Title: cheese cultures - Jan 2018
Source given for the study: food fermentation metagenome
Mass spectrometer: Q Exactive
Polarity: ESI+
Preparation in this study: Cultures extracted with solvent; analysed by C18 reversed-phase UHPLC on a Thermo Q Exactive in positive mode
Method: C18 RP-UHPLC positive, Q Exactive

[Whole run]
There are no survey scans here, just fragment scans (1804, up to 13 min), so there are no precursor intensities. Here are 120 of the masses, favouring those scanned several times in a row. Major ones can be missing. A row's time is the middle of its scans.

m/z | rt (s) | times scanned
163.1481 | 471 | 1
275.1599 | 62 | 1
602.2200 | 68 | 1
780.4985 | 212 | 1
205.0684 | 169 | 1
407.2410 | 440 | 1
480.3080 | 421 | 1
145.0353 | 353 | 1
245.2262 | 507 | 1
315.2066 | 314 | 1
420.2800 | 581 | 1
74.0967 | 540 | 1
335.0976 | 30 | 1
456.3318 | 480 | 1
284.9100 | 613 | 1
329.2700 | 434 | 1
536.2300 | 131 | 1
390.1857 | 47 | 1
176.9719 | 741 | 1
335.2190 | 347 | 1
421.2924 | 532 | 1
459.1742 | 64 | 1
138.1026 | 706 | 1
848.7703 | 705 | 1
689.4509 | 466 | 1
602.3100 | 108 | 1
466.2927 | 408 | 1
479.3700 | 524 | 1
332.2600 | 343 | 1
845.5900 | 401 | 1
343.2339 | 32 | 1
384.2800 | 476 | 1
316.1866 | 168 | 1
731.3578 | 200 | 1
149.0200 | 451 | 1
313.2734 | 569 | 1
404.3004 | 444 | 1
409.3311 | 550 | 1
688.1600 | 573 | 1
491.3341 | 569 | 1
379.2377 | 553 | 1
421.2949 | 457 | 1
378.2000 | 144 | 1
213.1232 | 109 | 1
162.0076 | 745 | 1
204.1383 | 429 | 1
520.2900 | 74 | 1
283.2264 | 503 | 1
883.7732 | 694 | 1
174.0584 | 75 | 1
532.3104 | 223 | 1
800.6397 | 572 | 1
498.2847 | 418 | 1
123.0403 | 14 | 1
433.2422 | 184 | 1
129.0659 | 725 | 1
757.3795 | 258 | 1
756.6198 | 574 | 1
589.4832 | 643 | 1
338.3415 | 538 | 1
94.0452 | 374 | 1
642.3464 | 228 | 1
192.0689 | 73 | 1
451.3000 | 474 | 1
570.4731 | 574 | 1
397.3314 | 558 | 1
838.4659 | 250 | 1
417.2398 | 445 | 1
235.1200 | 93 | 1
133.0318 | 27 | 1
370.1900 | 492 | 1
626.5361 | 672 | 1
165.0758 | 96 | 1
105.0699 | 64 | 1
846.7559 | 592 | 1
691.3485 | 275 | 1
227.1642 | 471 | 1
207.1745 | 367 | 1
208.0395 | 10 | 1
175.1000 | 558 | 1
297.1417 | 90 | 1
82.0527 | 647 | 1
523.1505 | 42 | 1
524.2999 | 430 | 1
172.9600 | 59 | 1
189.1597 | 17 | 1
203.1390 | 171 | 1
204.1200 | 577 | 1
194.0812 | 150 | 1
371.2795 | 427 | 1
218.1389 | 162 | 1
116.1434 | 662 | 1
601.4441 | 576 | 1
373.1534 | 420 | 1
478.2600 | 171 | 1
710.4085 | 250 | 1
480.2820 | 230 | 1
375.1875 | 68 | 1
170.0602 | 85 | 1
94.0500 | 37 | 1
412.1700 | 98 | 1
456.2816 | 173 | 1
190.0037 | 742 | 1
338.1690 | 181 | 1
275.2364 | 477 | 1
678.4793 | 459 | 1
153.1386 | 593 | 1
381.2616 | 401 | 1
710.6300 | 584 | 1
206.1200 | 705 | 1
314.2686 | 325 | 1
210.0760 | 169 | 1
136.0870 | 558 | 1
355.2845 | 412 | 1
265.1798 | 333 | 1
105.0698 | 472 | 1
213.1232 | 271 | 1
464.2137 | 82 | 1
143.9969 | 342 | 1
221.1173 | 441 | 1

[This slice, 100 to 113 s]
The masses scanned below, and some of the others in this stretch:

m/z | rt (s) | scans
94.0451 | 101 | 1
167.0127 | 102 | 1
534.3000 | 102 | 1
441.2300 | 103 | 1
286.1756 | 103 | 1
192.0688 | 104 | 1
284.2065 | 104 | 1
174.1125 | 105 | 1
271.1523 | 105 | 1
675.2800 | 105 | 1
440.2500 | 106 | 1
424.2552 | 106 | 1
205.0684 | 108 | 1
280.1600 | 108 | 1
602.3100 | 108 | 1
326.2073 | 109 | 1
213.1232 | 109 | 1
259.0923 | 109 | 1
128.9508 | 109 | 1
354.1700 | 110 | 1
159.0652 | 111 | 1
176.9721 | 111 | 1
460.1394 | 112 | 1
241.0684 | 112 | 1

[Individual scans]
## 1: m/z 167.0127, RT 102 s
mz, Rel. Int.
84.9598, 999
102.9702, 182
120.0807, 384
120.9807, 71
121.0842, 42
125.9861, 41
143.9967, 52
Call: Reads as calcium adduct ion (CaC5H7N2O2+).

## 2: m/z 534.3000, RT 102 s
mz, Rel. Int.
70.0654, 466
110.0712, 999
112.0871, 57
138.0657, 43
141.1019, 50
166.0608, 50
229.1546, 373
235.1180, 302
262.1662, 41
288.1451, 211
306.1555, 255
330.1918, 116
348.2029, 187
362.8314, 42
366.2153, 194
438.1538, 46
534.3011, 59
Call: Small ions: 112.0871 C5H10N3+, 110.0712 C5H8N3+, 70.0654 C4H8N+. Often a marker: 110.0712 (histidine immonium), 70.0654 (proline immonium); isomers are possible.

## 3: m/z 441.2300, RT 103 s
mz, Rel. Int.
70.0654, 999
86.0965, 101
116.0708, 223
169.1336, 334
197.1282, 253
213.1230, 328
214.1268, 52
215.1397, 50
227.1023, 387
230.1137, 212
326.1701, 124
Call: Small ions: 169.1336 C9H17N2O+, 116.0708 C5H10NO2+, 86.0965 C5H12N+, 70.0654 C4H8N+. Often a marker: 70.0654 (proline immonium); isomers are possible.

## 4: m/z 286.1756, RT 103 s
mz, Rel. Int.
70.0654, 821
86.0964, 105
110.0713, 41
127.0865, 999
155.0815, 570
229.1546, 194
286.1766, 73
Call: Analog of diprotin A (CCC(C)C(N)C(=O)N1CCCC1C(=O)NC(C(=O)O)C(C)CC); mass difference -56.0626, -C4H8. (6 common, 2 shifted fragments) That gives C13H23N3O4 ([M+H]+). The scaffold is a hypothesis.
Fragment ions: 70.0654 C4H8N+; 86.0964 C5H12N+; 127.0865 C6H11N2O+; 155.0815 C7H11N2O2+; 229.1546 C11H21N2O3+ (C2H3NO lost); 286.1766 C13H24N3O4+ precursor

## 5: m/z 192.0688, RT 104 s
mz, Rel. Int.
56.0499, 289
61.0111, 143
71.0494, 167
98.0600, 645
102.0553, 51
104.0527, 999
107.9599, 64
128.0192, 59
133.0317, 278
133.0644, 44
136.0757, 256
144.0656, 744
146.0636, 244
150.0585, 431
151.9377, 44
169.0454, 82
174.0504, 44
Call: [M+H]+ of N-acetyl-dl-methionine (C7H13NO3S); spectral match. CSCCC(N=C(C)O)C(=O)O The spectrum does not separate it from CCCC(=O)NC(CS)C(=O)O. (Carboxylic acids and derivatives).
Fragment ions: 56.0499 C3H6N+; 61.0111 C2H5S+; 98.0600 C5H8NO+ (C2H6O2S lost); 102.0553 C4H8NO2+ (C3H6OS lost); 104.0527 C4H10NS+ (C3H4O3 lost); 133.0317 C5H9O2S+ (C2H5NO lost); 144.0656 C6H10NO3+ (CH4S lost); 146.0636 C6H12NOS+ (CH2O2 lost); 150.0585 C5H12NO2S+ (C2H2O lost)

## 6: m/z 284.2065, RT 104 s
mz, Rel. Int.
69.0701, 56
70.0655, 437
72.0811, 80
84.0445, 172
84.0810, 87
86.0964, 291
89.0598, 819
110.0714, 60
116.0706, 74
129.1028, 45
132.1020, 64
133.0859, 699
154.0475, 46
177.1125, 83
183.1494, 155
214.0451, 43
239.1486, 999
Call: Composition C12H30NO6+; not identified further. Class: Organooxygen compounds. A better scan would help confirm this.
Fragment ions: 69.0701 C5H9+; 89.0598 C4H9O2+; 133.0859 C6H13O3+; 239.1486 C10H23O6+ (C2H7N lost)

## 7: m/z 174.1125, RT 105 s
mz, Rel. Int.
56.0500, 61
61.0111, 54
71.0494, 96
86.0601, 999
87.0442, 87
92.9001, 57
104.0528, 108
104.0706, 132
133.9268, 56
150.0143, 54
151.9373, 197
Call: Ion C8H16NO3+, likely [M+H]+ of C8H15NO3; structure open. Class: Carboxylic acids and derivatives.
Fragment ions: 56.0500 C3H6N+; 71.0494 C4H7O+; 86.0601 C4H8NO+ (C4H8O2 lost); 87.0442 C4H7O2+ (C4H9NO lost); 104.0706 C4H10NO2+ (C4H6O lost)

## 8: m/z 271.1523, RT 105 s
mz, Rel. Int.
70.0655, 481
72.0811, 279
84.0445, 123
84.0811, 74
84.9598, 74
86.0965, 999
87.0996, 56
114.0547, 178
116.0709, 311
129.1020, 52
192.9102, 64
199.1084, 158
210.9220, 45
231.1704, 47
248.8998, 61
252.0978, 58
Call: Small ions: 129.1020 C6H13N2O+, 86.0965 C5H12N+, 84.0811 C5H10N+, 84.0445 C4H6NO+, 72.0811 C4H10N+, 70.0655 C4H8N+. Often a marker: 86.0965 (leucine or isoleucine immonium), 70.0655 (proline immonium); isomers are possible.

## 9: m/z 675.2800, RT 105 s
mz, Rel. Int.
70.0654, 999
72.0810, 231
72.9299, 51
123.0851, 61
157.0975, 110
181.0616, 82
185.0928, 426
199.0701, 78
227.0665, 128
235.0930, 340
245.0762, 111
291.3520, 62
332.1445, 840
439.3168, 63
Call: Ion C27H43N6O14+, likely [M+H]+ of C27H42N6O14; structure open.
Chance of each structure for C27H42N6O14 [M+H]+: 10% CC(C)C(NC(=O)C(CC(=O)O)NC(=O)C(N)CCC(=O)O)C(=O)N1CCCC1C(=O)NC(CO)C(=O)NC(CCC(=O)O)C(=O)O (in silico); 90% none of these
Fragment ions: 70.0654 C4H8N+; 72.0810 C4H10N+; 157.0975 C7H13N2O2+; 181.0616 C8H9N2O3+; 185.0928 C8H13N2O3+; 227.0665 C9H11N2O5+; 245.0762 C9H13N2O6+

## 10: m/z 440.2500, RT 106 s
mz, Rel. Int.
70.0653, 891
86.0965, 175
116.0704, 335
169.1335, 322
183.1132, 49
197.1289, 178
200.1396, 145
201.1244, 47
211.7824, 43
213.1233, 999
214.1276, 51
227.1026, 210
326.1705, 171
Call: Ion C20H34N5O6+, likely [M+H]+ of C20H33N5O6; structure open. Class: Polypeptides.
Chance of each structure for C20H33N5O6 [M+H]+: 15% CCC(C)C(NC(=O)C(N)CC(N)=O)C(=O)N1CCCC1C(=O)N1CCCC1C(=O)O (in silico); 85% none of these
Fragment ions: 70.0653 C4H8N+; 86.0965 C5H12N+; 116.0704 C5H10NO2+; 169.1335 C9H17N2O+; 183.1132 C9H15N2O2+; 197.1289 C10H17N2O2+; 200.1396 C9H18N3O2+; 213.1233 C10H17N2O3+; 227.1026 C10H15N2O4+; 326.1705 C15H24N3O5+

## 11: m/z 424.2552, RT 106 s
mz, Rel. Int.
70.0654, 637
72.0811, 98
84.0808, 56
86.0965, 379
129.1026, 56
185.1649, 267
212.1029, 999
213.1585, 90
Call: Ion formula probably C20H34N5O5+.
Fragment ions: 70.0654 C4H8N+; 72.0811 C4H10N+; 84.0808 C5H10N+; 86.0965 C5H12N+; 129.1026 C6H13N2O+; 185.1649 C10H21N2O+; 212.1029 C9H14N3O3+

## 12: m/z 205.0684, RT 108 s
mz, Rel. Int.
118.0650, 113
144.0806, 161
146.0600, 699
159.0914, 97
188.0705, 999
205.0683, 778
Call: Ion formula probably C6H14NaO6+. Some main peaks are unassigned, so the spectrum may be mixed.

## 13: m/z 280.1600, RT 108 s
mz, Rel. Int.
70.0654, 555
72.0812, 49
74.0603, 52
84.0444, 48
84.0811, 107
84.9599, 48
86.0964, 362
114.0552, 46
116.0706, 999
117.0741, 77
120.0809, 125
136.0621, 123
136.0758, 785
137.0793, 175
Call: Small ions: 136.0621 C5H6N5+, 84.0811 C5H10N+, 74.0603 C3H8NO+, 70.0654 C4H8N+. Often a marker: 70.0654 (proline immonium); isomers are possible.

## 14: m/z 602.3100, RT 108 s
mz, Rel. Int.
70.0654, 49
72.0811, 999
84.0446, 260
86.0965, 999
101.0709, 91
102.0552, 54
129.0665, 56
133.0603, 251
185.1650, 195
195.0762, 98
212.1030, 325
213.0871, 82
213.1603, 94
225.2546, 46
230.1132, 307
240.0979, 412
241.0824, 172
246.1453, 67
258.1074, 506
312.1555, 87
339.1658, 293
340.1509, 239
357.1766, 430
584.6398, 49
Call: Small ions: 102.0552 C4H8NO2+, 101.0709 C4H9N2O+, 86.0965 C5H12N+, 84.0446 C4H6NO+, 72.0811 C4H10N+. Often a marker: 86.0965 (leucine or isoleucine immonium), 84.0446 (glutamate or glutamine fragment); isomers are possible.

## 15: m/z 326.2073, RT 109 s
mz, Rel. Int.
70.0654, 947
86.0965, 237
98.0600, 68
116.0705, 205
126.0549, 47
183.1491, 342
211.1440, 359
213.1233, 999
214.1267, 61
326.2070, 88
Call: [M+H]+ of C16H27N3O4; a weak lead is Ile-Pro-Pro, CCC(C)C(N)C(=O)N1CCCC1C(=O)N1CCCC1C(=O)O or something close to it. Class: Polypeptides.
Fragment ions: 70.0654 C4H8N+; 86.0965 C5H12N+; 98.0600 C5H8NO+; 116.0705 C5H10NO2+; 126.0549 C6H8NO2+; 183.1491 C10H19N2O+; 211.1440 C11H19N2O2+; 213.1233 C10H17N2O3+; 326.2070 C16H28N3O4+ precursor

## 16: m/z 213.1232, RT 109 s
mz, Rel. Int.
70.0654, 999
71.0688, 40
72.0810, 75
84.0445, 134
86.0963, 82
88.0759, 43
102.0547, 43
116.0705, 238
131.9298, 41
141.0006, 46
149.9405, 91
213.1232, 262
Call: Composition C10H17N2O3+; not identified further. Class: Carboxylic acids and derivatives.
Fragment ions: 70.0654 C4H8N+; 72.0810 C4H10N+; 84.0445 C4H6NO+; 86.0963 C5H12N+; 88.0759 C4H10NO+; 102.0547 C4H8NO2+; 116.0705 C5H10NO2+ (C5H7NO lost); 213.1232 C10H17N2O3+ precursor

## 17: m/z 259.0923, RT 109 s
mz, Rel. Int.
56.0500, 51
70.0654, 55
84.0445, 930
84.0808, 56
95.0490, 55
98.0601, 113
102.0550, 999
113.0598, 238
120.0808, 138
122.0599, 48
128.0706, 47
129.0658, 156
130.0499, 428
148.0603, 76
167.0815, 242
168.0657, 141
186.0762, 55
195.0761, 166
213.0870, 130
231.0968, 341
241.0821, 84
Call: Composition C10H15N2O6+; not identified further. Class: Carboxylic acids and derivatives.
Fragment ions: 56.0500 C3H6N+; 70.0654 C4H8N+; 84.0445 C4H6NO+; 84.0808 C5H10N+; 95.0490 C6H7O+; 98.0601 C5H8NO+; 102.0550 C4H8NO2+; 113.0598 C6H9O2+; 120.0808 C8H10N+; 122.0599 C7H8NO+; 128.0706 C6H10NO2+; 129.0658 C5H9N2O2+; 130.0499 C5H8NO3+; 148.0603 C5H10NO4+; 167.0815 C8H11N2O2+ (C2H4O4 lost); 168.0657 C8H10NO3+ (C2H5NO3 lost); 186.0762 C8H12NO4+ (C2H3NO2 lost); 195.0761 C9H11N2O3+ (CH2O2 + H2O lost); 213.0870 C9H13N2O4+ (CH2O2 lost); 231.0968 C9H15N2O5+ (CO lost); 241.0821 C10H13N2O5+ (H2O lost)

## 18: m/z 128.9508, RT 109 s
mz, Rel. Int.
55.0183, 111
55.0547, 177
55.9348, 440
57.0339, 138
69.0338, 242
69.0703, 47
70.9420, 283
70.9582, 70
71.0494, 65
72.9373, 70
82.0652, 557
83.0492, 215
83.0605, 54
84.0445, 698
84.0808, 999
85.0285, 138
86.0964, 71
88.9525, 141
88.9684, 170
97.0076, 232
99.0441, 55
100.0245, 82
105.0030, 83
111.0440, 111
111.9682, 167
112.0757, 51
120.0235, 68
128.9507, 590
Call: Likely inorganic or metal-containing ion. A better scan would help confirm this.

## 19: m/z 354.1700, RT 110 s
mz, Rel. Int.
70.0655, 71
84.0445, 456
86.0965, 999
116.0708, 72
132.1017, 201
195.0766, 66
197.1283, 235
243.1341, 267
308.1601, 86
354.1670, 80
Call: Ion formula probably C21H24NO4+.
Fragment ions: 70.0655 C4H8N+; 84.0445 C4H6NO+; 86.0965 C5H12N+; 116.0708 C5H10NO2+; 132.1017 C6H14NO2+; 354.1670 C21H24NO4+ precursor

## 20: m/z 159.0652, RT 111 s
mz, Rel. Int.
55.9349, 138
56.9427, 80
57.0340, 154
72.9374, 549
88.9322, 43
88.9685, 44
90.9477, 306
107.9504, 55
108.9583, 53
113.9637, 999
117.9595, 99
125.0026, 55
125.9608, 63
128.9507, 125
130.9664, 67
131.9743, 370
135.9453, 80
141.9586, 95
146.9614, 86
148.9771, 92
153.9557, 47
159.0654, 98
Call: Ion formula probably C7H11O4+. The call may need more than this one scan. Some main peaks are unassigned, so the spectrum may be mixed.

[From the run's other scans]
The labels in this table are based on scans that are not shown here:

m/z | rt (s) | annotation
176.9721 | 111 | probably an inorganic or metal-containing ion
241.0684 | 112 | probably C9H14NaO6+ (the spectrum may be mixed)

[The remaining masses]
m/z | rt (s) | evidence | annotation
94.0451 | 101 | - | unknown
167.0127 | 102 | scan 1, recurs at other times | probably a calcium adduct ion (perhaps background, or a peak's tail)
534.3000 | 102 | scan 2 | unknown
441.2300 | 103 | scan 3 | unknown
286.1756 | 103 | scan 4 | probably C13H23N3O4 [M+H]+
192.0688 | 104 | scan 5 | putatively N-acetyl-dl-methionine or an isomer, C7H13NO3S [M+H]+
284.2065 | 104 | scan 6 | probably C12H30NO6+
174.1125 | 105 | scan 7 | probably C8H15NO3 [M+H]+
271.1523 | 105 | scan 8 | unknown
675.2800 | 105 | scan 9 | probably C27H42N6O14 [M+H]+
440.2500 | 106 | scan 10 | probably C20H33N5O6 [M+H]+
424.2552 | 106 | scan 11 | tentatively C20H34N5O5+
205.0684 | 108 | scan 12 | tentatively C6H14NaO6+ (the spectrum may be mixed)
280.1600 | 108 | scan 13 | unknown
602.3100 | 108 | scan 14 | unknown
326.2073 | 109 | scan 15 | tentatively Ile-Pro-Pro or an isomer, C16H27N3O4 [M+H]+
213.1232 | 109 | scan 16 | C10H17N2O3+
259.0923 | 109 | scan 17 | C10H15N2O6+
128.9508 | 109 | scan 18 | probably an inorganic or metal-containing ion
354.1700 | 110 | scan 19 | tentatively C21H24NO4+
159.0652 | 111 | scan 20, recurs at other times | tentatively C7H11O4+ (the spectrum may be mixed) (perhaps background, or a peak's tail)
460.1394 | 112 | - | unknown